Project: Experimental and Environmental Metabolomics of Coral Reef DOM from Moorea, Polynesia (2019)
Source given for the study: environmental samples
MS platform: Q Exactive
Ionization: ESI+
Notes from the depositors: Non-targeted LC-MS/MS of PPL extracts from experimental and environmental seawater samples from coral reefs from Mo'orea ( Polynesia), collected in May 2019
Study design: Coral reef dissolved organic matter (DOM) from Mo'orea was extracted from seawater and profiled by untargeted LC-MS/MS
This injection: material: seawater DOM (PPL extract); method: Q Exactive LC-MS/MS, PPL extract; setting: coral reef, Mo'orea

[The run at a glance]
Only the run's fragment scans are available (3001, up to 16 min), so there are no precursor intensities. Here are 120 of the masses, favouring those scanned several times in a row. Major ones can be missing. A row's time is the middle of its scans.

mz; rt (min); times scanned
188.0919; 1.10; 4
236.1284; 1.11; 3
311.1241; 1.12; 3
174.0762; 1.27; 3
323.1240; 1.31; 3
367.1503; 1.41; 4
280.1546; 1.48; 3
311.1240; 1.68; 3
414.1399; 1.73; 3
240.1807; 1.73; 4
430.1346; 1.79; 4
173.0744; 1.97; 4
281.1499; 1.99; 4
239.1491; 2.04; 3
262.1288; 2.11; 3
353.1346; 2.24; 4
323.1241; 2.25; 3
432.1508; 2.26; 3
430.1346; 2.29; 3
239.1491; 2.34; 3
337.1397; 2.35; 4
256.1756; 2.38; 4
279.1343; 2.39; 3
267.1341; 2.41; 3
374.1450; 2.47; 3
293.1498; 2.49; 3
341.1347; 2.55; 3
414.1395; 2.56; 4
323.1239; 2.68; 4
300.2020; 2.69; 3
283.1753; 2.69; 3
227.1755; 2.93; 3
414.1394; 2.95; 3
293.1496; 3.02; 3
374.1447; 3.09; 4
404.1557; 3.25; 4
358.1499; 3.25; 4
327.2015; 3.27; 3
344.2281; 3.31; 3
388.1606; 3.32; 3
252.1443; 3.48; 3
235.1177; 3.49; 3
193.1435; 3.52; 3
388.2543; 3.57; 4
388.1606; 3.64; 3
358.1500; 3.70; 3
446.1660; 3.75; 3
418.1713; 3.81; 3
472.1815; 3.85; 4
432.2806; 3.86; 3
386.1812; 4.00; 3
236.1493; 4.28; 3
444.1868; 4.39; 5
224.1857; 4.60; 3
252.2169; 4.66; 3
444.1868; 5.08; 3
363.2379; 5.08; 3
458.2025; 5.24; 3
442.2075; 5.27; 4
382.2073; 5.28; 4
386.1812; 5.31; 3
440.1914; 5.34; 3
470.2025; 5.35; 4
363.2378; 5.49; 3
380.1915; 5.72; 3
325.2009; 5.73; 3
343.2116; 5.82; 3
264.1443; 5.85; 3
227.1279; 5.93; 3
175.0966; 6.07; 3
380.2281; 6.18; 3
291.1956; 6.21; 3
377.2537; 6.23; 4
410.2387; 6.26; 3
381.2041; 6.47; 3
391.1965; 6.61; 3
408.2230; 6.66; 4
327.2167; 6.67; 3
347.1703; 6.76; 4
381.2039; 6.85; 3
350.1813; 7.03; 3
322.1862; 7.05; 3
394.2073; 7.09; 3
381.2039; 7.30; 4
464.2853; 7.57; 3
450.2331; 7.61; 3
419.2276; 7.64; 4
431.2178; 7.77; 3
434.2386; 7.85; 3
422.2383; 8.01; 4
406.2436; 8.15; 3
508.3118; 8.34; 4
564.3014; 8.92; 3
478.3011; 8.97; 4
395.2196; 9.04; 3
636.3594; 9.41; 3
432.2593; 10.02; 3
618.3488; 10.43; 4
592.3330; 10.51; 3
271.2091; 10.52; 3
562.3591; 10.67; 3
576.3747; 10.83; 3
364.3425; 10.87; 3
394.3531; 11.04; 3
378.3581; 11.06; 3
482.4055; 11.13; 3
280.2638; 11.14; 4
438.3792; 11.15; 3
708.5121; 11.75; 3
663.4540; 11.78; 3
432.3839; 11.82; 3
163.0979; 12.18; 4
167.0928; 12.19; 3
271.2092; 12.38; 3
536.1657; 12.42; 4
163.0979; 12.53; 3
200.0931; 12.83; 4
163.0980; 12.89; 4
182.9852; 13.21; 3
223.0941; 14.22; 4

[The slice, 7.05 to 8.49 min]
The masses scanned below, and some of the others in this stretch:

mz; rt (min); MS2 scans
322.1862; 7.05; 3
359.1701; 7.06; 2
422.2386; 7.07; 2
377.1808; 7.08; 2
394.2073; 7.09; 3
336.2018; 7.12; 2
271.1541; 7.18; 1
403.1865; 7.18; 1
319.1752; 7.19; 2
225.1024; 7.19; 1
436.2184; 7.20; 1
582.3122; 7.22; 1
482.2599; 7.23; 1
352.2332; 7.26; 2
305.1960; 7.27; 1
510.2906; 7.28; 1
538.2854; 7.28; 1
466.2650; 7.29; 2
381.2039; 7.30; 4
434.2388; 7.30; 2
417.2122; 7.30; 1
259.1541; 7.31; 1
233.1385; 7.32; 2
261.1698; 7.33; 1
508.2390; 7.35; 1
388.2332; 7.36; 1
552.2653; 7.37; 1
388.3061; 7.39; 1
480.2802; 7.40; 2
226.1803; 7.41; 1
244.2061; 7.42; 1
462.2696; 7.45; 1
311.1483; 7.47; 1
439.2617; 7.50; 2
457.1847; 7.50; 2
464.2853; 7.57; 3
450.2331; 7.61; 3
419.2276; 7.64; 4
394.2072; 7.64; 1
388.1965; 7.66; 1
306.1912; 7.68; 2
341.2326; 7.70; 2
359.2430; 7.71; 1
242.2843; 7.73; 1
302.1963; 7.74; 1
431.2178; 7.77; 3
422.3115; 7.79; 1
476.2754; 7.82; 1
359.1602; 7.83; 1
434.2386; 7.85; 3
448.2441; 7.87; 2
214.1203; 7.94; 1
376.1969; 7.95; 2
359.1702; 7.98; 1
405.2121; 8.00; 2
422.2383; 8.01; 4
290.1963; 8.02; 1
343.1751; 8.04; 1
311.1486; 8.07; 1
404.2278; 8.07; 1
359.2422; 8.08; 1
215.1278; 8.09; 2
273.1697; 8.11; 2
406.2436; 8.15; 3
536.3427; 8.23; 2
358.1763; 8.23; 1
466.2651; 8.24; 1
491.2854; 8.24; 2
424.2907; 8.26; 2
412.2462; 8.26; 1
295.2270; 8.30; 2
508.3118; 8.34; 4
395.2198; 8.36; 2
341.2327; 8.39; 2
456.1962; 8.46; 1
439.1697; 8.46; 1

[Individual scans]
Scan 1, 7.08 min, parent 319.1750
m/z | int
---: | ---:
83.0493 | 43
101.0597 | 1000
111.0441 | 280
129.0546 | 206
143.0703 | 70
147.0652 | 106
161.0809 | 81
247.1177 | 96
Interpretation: Ion C15H27O7+, likely [M+H]+ of C15H26O7; structure open.
Peaks: 247.1177 = C11H19O6+ | 161.0809 = C7H13O4+ | 143.0703 = C7H11O3+ | 111.0441 = C6H7O2+ | 101.0597 = C5H9O2+ | 83.0493 = C5H7O+
Structure candidates for C15H26O7 [M+H]+, most likely first: 5-[6-(4-hydroxybutoxy)-6-oxohexanoyl]oxypentanoic acid, O=C(O)CCCCOC(=O)CCCCC(=O)OCCCCO: 0.14 | something else: 0.86

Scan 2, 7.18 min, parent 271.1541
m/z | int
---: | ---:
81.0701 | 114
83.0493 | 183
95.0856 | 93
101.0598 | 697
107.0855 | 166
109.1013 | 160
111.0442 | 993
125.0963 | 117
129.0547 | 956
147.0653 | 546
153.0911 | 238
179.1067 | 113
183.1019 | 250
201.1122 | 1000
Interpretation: The ion is C14H23O5+.
Peaks: 201.1122 = C10H17O4+ | 183.1019 = C10H15O3+ | 179.1067 = C11H15O2+ | 153.0911 = C9H13O2+ | 125.0963 = C8H13O+ | 111.0442 = C6H7O2+ | 109.1013 = C8H13+ | 107.0855 = C8H11+ | 101.0598 = C5H9O2+ | 95.0856 = C7H11+ | 83.0493 = C5H7O+ | 81.0701 = C6H9+

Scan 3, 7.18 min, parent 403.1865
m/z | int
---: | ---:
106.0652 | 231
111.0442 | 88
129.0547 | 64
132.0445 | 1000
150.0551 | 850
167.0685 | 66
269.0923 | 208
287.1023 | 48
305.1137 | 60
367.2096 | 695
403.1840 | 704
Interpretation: Mass differences fit HCl to 367.2096. Fragments with one fitting formula: 111.0442 C6H7O2+, 106.0652 C7H8N+.

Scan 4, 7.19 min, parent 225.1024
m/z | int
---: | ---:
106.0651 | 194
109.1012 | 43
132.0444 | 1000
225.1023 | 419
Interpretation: The ion is C14H13N2O+.
Peaks: 225.1023 = C14H13N2O+ precursor | 132.0444 = C8H6NO+ | 106.0651 = C7H8N+

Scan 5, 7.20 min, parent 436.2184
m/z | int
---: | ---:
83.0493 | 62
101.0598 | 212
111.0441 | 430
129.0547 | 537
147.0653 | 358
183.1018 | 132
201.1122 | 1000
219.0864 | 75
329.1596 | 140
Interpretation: Ion C19H34NO10+, likely [M+NH4]+ of C19H30O10; structure open.
Peaks: 329.1596 = C16H25O7+ | 219.0864 = C9H15O6+ | 201.1122 = C10H17O4+ | 183.1018 = C10H15O3+ | 111.0441 = C6H7O2+ | 101.0598 = C5H9O2+ | 83.0493 = C5H7O+

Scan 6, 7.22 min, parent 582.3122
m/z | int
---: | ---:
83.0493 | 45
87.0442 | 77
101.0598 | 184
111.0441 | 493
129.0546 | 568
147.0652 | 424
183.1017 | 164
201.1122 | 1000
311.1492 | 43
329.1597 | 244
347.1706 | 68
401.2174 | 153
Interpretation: Ion C26H48NO13+, likely [M+NH4]+ of C26H44O13; structure open.
Peaks: 401.2174 = C20H33O8+ | 347.1706 = C16H27O8+ | 329.1597 = C16H25O7+ | 311.1492 = C16H23O6+ | 201.1122 = C10H17O4+ | 183.1017 = C10H15O3+ | 111.0441 = C6H7O2+ | 101.0598 = C5H9O2+ | 87.0442 = C4H7O2+ | 83.0493 = C5H7O+

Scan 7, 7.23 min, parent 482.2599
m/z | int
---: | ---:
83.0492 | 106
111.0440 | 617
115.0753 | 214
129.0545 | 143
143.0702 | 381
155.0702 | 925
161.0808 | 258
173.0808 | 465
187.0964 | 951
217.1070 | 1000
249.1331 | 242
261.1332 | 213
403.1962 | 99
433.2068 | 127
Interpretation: Ion C21H40NO11+, likely [M+NH4]+ of C21H36O11; structure open.
Peaks: 433.2068 = C20H33O10+ | 403.1962 = C19H31O9+ | 261.1332 = C12H21O6+ | 249.1331 = C11H21O6+ | 217.1070 = C10H17O5+ | 187.0964 = C9H15O4+ | 173.0808 = C8H13O4+ | 161.0808 = C7H13O4+ | 155.0702 = C8H11O3+ | 143.0702 = C7H11O3+ | 115.0753 = C6H11O2+ | 111.0440 = C6H7O2+ | 83.0492 = C5H7O+

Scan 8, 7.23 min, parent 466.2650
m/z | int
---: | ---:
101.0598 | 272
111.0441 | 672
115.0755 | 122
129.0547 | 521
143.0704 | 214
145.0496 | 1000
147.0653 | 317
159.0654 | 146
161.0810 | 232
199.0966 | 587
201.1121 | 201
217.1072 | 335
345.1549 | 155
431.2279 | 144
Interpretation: Ion C21H40NO10+, likely [M+NH4]+ of C21H36O10; structure open.
Peaks: 431.2279 = C21H35O9+ | 217.1072 = C10H17O5+ | 201.1121 = C10H17O4+ | 199.0966 = C10H15O4+ | 161.0810 = C7H13O4+ | 159.0654 = C7H11O4+ | 145.0496 = C6H9O4+ | 143.0704 = C7H11O3+ | 115.0755 = C6H11O2+ | 111.0441 = C6H7O2+ | 101.0598 = C5H9O2+

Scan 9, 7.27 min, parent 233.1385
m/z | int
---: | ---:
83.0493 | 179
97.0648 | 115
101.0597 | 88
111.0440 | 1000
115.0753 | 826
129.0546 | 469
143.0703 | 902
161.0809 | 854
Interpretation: Ion C11H21O5+, likely [M+H]+ of C11H20O5; structure open.
Peaks: 161.0809 = C7H13O4+ | 143.0703 = C7H11O3+ | 115.0753 = C6H11O2+ | 111.0440 = C6H7O2+ | 101.0597 = C5H9O2+ | 97.0648 = C6H9O+ | 83.0493 = C5H7O+
Structure candidates for C11H20O5 [M+H]+, most likely first: 6-O-(4-hydroxybutyl) 1-O-methyl hexanedioate, COC(=O)CCCCC(=O)OCCCCO: 0.15 | 7-(4-hydroxybutoxy)-7-oxoheptanoic acid, O=C(O)CCCCCC(=O)OCCCCO: 0.15 | neopentyl glycol adipate, CC(C)(CO)COC(=O)CCCCC(=O)O: 0.03 | something else: 0.67

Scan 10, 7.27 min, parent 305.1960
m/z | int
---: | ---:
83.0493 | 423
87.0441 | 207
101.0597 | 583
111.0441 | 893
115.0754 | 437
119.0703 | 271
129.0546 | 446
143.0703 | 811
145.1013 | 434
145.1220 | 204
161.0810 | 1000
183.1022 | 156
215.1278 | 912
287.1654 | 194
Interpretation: Ion C15H29O6+, likely [M+H]+ of C15H28O6; structure open.
Peaks: 215.1278 = C11H19O4+ | 161.0810 = C7H13O4+ | 145.1220 = C8H17O2+ | 145.1013 = C11H13+ | 143.0703 = C7H11O3+ | 119.0703 = C5H11O3+ | 115.0754 = C6H11O2+ | 111.0441 = C6H7O2+ | 101.0597 = C5H9O2+ | 87.0441 = C4H7O2+ | 83.0493 = C5H7O+

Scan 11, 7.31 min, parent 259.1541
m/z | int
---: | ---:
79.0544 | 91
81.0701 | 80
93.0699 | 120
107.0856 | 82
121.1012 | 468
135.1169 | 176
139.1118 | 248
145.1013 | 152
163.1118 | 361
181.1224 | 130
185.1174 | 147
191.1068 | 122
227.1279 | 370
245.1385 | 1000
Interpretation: Ion C13H23O5+, likely [M+H]+ of C13H22O5; structure open.
Peaks: 245.1385 = C12H21O5+ | 227.1279 = C12H19O4+ | 191.1068 = C12H15O2+ | 185.1174 = C10H17O3+ | 181.1224 = C11H17O2+ | 163.1118 = C11H15O+ | 145.1013 = C11H13+ | 139.1118 = C9H15O+ | 135.1169 = C10H15+ | 121.1012 = C9H13+ | 107.0856 = C8H11+ | 93.0699 = C7H9+ | 81.0701 = C6H9+ | 79.0544 = C6H7+

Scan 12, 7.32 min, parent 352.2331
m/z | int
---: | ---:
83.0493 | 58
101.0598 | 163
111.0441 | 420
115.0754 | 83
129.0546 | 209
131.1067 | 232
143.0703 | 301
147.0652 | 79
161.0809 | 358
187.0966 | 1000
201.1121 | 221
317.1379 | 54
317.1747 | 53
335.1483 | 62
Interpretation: Ion C16H34NO7+, likely [M+NH4]+ of C16H30O7; structure open.
Peaks: 187.0966 = C9H15O4+ | 161.0809 = C7H13O4+ | 143.0703 = C7H11O3+ | 131.1067 = C7H15O2+ | 115.0754 = C6H11O2+ | 111.0441 = C6H7O2+ | 101.0598 = C5H9O2+ | 83.0493 = C5H7O+

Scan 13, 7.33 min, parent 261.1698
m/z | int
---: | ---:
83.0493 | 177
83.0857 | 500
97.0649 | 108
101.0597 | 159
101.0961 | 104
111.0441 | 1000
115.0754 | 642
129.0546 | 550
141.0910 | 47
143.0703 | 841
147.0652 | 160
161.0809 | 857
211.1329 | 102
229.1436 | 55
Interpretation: Ion C13H25O5+, likely [M+H]+ of C13H24O5; structure open.
Peaks: 229.1436 = C12H21O4+ | 211.1329 = C12H19O3+ | 161.0809 = C7H13O4+ | 143.0703 = C7H11O3+ | 141.0910 = C8H13O2+ | 115.0754 = C6H11O2+ | 111.0441 = C6H7O2+ | 101.0961 = C6H13O+ | 101.0597 = C5H9O2+ | 97.0649 = C6H9O+ | 83.0857 = C6H11+ | 83.0493 = C5H7O+
Structure candidates for C13H24O5 [M+H]+, most likely first: 6-O-(6-hydroxyhexyl) 1-O-methyl hexanedioate, COC(=O)CCCCC(=O)OCCCCCCO: 0.45 | O=C(O)CCCCCC(=O)OCCCCCCO (in silico): 0.06 | something else: 0.49

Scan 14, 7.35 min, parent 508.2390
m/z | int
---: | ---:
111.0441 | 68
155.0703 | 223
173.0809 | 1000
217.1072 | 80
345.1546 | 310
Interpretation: Ion C22H38NO12+, likely [M+NH4]+ of C22H34O12; structure open. Likely class: Carboxylic acids and derivatives.
Peaks: 345.1546 = C16H25O8+ | 217.1072 = C10H17O5+ | 173.0809 = C8H13O4+ | 155.0703 = C8H11O3+ | 111.0441 = C6H7O2+
Structure candidates for C22H34O12 [M+NH4]+, most likely first: O=C(O)CCCCC(=O)OCCOC(=O)CCCCC(=O)OCCOC(=O)CCCCC(=O)O (in silico): 0.19 | bis[2-[2-(4-oxobutanoyloxy)ethoxy]ethyl] hexanedioate, O=CCCC(=O)OCCOCCOC(=O)CCCCC(=O)OCCOCCOC(=O)CCC=O: 0.03 | something else: 0.78

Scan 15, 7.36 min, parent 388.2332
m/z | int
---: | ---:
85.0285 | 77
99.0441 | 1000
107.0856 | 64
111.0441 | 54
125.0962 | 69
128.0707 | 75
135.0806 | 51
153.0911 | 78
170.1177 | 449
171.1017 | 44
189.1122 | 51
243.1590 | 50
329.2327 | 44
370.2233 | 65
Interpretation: Ion C19H34NO7+, likely [M+H]+ of C19H33NO7; structure open.
Peaks: 370.2233 = C19H32NO6+ | 329.2327 = C18H33O5+ | 243.1590 = C13H23O4+ | 189.1122 = C9H17O4+ | 171.1017 = C9H15O3+ | 170.1177 = C9H16NO2+ | 153.0911 = C9H13O2+ | 135.0806 = C9H11O+ | 128.0707 = C6H10NO2+ | 125.0962 = C8H13O+ | 111.0441 = C6H7O2+ | 107.0856 = C8H11+ | 99.0441 = C5H7O2+ | 85.0285 = C4H5O2+

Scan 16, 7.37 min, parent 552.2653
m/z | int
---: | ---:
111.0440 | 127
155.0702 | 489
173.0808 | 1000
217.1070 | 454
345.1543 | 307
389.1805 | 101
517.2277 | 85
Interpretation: Ion C24H42NO13+, likely [M+NH4]+ of C24H38O13; structure open. Likely class: Carboxylic acids and derivatives.
Peaks: 517.2277 = C24H37O12+ | 389.1805 = C18H29O9+ | 345.1543 = C16H25O8+ | 217.1070 = C10H17O5+ | 173.0808 = C8H13O4+ | 155.0702 = C8H11O3+ | 111.0440 = C6H7O2+
Structure candidates for C24H38O13 [M+NH4]+, most likely first: O=C(O)CCCCC(=O)OCCOC(=O)CCCCC(=O)OCCOC(=O)CCCCC(=O)OCCO (in silico): 0.08 | O=C(O)CCCCC(=O)OCCOCCOC(=O)CCCCC(=O)OCCOC(=O)CCCCC(=O)O (in silico): 0.03 | something else: 0.89

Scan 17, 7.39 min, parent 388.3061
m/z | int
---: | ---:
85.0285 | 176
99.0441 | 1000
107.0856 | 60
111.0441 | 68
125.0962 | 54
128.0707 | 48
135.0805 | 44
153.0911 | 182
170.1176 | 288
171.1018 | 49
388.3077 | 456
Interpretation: Tentative composition C21H42NO5+.
Peaks: 388.3077 = C21H42NO5+ precursor | 171.1018 = C9H15O3+ | 170.1176 = C9H16NO2+ | 153.0911 = C9H13O2+ | 135.0805 = C9H11O+ | 128.0707 = C6H10NO2+ | 125.0962 = C8H13O+ | 111.0441 = C6H7O2+ | 107.0856 = C8H11+ | 99.0441 = C5H7O2+ | 85.0285 = C4H5O2+

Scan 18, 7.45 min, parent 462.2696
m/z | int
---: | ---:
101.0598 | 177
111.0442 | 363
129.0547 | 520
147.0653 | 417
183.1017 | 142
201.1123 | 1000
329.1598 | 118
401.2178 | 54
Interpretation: Ion C22H40NO9+, likely [M+NH4]+ of C22H36O9; structure open.
Peaks: 401.2178 = C20H33O8+ | 329.1598 = C16H25O7+ | 201.1123 = C10H17O4+ | 183.1017 = C10H15O3+ | 111.0442 = C6H7O2+ | 101.0598 = C5H9O2+

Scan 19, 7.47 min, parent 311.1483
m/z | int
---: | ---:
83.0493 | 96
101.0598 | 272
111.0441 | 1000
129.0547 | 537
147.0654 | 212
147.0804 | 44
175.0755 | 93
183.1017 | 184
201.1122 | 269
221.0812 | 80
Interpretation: Candidate ion formulas, none certain: C16H23O6+ 0.51. The first would be C16H22O6 as [M+H]+. If C16H23O6+: assigned product ions: 221.0812 C12H13O4+, 201.1122 C10H17O4+, 183.1017 C10H15O3+, 175.0755 C11H11O2+, 111.0441 C6H7O2+, 101.0598 C5H9O2+, 83.0493 C5H7O+.

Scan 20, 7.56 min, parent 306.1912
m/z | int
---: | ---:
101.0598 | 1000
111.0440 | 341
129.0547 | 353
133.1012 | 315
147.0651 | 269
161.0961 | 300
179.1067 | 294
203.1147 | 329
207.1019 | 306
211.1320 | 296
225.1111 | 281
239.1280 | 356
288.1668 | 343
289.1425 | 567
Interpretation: Tentative composition C14H28NO6+. Another ion of the same compound would help confirm this.
Peaks: 239.1280 = C13H19O4+ | 207.1019 = C12H15O3+ | 179.1067 = C11H15O2+ | 161.0961 = C11H13O+ | 133.1012 = C10H13+ | 111.0440 = C6H7O2+ | 101.0598 = C5H9O2+

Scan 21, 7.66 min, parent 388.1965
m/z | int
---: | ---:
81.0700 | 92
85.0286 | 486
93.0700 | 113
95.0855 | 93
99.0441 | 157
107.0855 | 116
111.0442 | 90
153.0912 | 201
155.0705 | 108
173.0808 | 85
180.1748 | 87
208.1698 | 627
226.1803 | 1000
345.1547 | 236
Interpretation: Tentative composition C18H30NO8+.
Peaks: 345.1547 = C16H25O8+ | 226.1803 = C13H24NO2+ | 208.1698 = C13H22NO+ | 180.1748 = C12H22N+ | 173.0808 = C8H13O4+ | 155.0705 = C8H11O3+ | 153.0912 = C9H13O2+ | 111.0442 = C6H7O2+ | 107.0855 = C8H11+ | 99.0441 = C5H7O2+ | 95.0855 = C7H11+ | 93.0700 = C7H9+ | 85.0286 = C4H5O2+ | 81.0700 = C6H9+

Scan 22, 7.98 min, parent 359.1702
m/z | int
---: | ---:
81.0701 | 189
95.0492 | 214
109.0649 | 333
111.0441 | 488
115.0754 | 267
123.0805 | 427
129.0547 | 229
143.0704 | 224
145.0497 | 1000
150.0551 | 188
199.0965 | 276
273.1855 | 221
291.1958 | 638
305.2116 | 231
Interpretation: Tentative composition C17H27O8+.
Peaks: 199.0965 = C10H15O4+ | 145.0497 = C6H9O4+ | 143.0704 = C7H11O3+ | 123.0805 = C8H11O+ | 115.0754 = C6H11O2+ | 111.0441 = C6H7O2+ | 109.0649 = C7H9O+ | 95.0492 = C6H7O+ | 81.0701 = C6H9+

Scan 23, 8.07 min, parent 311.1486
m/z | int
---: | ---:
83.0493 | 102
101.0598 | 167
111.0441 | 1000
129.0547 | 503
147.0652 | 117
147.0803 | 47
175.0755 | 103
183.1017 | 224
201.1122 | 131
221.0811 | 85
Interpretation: Ion C16H23O6+, likely [M+H]+ of C16H22O6; structure open. This scan alone may not settle the call.
Peaks: 221.0811 = C12H13O4+ | 201.1122 = C10H17O4+ | 183.1017 = C10H15O3+ | 175.0755 = C11H11O2+ | 111.0441 = C6H7O2+ | 101.0598 = C5H9O2+ | 83.0493 = C5H7O+
Structure candidates for C16H22O6 [M+H]+, most likely first: COC(=O)CCc1oc(CCCC(C)=O)c(C)c1C(=O)OC: 0.12 | trimethyl 6,7-dimethylidenecyclooctane-1,1,4-tricarboxylate, C=C1CC(C(=O)OC)CCC(C(=O)OC)(C(=O)OC)CC1=C: 0.03 | something else: 0.85

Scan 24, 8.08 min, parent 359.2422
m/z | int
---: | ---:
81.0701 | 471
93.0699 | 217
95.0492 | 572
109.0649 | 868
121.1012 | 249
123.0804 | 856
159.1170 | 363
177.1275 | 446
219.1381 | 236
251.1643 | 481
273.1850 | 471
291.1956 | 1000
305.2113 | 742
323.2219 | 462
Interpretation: Ion C19H35O6+, likely [M+H]+ of C19H34O6; structure open. This scan alone may not settle the call.
Peaks: 323.2219 = C19H31O4+ | 305.2113 = C19H29O3+ | 291.1956 = C18H27O3+ | 273.1850 = C18H25O2+ | 177.1275 = C12H17O+ | 159.1170 = C12H15+ | 123.0804 = C8H11O+ | 121.1012 = C9H13+ | 109.0649 = C7H9O+ | 95.0492 = C6H7O+ | 93.0699 = C7H9+ | 81.0701 = C6H9+

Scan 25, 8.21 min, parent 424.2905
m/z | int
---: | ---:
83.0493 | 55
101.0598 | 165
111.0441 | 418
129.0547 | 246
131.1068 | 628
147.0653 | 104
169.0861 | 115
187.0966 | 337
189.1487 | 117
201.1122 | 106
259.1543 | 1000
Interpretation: Ion C20H42NO8+, likely [M+NH4]+ of C20H38O8; structure open.
Peaks: 201.1122 = C10H17O4+ | 189.1487 = C10H21O3+ | 187.0966 = C9H15O4+ | 169.0861 = C9H13O3+ | 131.1068 = C7H15O2+ | 111.0441 = C6H7O2+ | 101.0598 = C5H9O2+ | 83.0493 = C5H7O+

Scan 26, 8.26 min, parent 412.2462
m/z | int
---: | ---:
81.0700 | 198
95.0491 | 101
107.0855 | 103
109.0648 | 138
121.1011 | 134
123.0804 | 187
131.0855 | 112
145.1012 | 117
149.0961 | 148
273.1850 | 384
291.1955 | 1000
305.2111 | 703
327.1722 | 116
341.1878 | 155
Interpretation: Tentative composition C19H39ClNO6+.
Peaks: 341.1878 = C19H30ClO3+ | 327.1722 = C18H28ClO3+ | 149.0961 = C10H13O+ | 145.1012 = C11H13+ | 131.0855 = C10H11+ | 123.0804 = C8H11O+ | 121.1011 = C9H13+ | 109.0648 = C7H9O+ | 107.0855 = C8H11+ | 95.0491 = C6H7O+ | 81.0700 = C6H9+

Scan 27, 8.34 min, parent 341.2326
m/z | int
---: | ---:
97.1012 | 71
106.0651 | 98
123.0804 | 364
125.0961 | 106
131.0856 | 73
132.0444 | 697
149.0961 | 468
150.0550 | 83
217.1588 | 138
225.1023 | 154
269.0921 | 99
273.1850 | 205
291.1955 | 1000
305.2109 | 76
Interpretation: Tentative composition C19H33O5+.
Peaks: 305.2109 = C19H29O3+ | 291.1955 = C18H27O3+ | 273.1850 = C18H25O2+ | 149.0961 = C10H13O+ | 131.0856 = C10H11+ | 125.0961 = C8H13O+ | 123.0804 = C8H11O+ | 97.1012 = C7H13+

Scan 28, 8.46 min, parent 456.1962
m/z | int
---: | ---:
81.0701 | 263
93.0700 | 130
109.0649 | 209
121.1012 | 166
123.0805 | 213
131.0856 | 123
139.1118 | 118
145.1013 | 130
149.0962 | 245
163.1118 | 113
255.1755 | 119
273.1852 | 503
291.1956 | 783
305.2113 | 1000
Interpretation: Fragments with one fitting formula: 163.1118 C11H15O+, 149.0962 C10H13O+, 145.1013 C11H13+, 139.1118 C9H15O+, 131.0856 C10H11+, 123.0805 C8H11O+, 121.1012 C9H13+, 109.0649 C7H9O+, 93.0700 C7H9+, 81.0701 C6H9+.

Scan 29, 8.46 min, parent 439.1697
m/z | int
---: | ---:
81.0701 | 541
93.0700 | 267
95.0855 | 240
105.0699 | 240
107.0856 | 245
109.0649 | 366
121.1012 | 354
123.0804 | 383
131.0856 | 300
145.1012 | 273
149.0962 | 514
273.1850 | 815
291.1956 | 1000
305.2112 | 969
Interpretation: Fragments with one fitting formula: 149.0962 C10H13O+, 145.1012 C11H13+, 131.0856 C10H11+, 123.0804 C8H11O+, 121.1012 C9H13+, 109.0649 C7H9O+, 107.0856 C8H11+, 105.0699 C8H9+, 95.0855 C7H11+, 93.0700 C7H9+, 81.0701 C6H9+.

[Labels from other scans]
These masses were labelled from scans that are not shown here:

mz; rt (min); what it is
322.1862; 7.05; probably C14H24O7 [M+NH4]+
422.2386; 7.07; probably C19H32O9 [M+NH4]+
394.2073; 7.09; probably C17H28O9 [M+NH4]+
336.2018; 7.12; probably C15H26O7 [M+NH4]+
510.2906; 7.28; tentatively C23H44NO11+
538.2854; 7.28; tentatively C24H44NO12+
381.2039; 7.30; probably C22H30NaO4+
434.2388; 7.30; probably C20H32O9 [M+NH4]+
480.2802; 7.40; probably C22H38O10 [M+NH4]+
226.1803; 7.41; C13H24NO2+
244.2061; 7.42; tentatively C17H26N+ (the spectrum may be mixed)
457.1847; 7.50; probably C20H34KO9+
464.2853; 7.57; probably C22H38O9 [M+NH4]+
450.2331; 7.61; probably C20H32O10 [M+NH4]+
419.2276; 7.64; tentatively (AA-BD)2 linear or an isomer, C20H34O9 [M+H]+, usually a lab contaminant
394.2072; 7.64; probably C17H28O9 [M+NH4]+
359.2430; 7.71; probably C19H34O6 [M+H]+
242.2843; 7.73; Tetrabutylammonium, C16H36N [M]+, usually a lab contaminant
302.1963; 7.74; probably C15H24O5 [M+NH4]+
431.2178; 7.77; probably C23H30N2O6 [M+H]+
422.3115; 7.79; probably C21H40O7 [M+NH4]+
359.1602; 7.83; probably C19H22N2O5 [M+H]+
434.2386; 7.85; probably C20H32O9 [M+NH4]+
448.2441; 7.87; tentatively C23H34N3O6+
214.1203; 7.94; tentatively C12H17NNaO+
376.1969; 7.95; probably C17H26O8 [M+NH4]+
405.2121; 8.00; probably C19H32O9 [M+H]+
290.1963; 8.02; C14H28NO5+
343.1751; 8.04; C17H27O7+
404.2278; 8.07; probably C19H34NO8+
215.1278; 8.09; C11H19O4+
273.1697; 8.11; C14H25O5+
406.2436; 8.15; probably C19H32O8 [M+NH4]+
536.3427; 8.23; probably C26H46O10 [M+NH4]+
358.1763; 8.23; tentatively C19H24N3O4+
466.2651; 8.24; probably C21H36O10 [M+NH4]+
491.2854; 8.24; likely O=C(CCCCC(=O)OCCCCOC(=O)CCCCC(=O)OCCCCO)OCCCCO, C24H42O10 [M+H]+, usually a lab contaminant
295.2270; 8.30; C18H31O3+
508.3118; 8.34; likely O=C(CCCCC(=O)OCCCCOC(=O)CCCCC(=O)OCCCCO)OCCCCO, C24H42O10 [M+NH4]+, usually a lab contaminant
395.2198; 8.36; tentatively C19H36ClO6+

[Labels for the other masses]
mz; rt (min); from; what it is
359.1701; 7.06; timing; probably [M+H-H2O]+ of the molecule that gives 394.2073 (C17H28O9)
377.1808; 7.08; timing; probably [M+H]+ of the molecule that gives 394.2073 (C17H28O9)
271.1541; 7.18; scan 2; C14H23O5+
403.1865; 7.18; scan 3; unknown
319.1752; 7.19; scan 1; probably C15H26O7 [M+H]+
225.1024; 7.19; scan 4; C14H13N2O+
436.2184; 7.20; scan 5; probably C19H30O10 [M+NH4]+
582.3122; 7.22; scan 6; probably C26H44O13 [M+NH4]+
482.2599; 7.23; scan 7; probably C21H36O11 [M+NH4]+
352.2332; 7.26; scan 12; probably C16H30O7 [M+NH4]+
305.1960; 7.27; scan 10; probably C15H28O6 [M+H]+
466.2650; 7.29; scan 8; probably C21H36O10 [M+NH4]+
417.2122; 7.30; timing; probably [M+H]+ of the molecule that gives 434.2388 (C20H32O9)
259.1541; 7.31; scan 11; probably C13H22O5 [M+H]+
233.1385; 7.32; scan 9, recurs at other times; probably C11H20O5 [M+H]+ (perhaps background, or a peak's tail)
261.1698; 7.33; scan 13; probably C13H24O5 [M+H]+
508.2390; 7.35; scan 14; probably C22H34O12 [M+NH4]+
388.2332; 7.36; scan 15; probably C19H33NO7 [M+H]+
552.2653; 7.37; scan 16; probably C24H38O13 [M+NH4]+
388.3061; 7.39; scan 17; tentatively C21H42NO5+
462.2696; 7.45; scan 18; probably C22H36O9 [M+NH4]+
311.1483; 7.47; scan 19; unknown
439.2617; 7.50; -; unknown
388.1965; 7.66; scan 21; tentatively C18H30NO8+
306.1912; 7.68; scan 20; tentatively C14H28NO6+
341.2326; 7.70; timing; probably [M+H-H2O]+ of the molecule that gives 359.2430 (C19H34O6)
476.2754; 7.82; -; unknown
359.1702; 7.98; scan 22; tentatively C17H27O8+
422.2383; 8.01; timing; probably [M+NH4]+ of the molecule that gives 405.2121 (C19H32O9)
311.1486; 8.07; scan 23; probably C16H22O6 [M+H]+
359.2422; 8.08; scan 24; probably C19H34O6 [M+H]+
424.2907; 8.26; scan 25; probably C20H38O8 [M+NH4]+
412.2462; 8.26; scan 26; tentatively C19H39ClNO6+
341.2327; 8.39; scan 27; tentatively C19H33O5+
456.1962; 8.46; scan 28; unknown
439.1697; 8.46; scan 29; unknown

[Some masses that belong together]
- At 7.09 min, 3 masses probably come from one molecule, C17H28O9: 394.2073 [M+NH4]+, 377.1808 [M+H]+ and 359.1701 [M+H-H2O]+.
- At 7.30 min, 2 masses probably come from one molecule, C20H32O9: 434.2388 [M+NH4]+ and 417.2122 [M+H]+.
- At 7.71 min, 2 masses probably come from one molecule, C19H34O6: 359.2430 [M+H]+ and 341.2326 [M+H-H2O]+.
- At 8.00 min, 2 masses probably come from one molecule, C19H32O9: 405.2121 [M+H]+ and 422.2383 [M+NH4]+.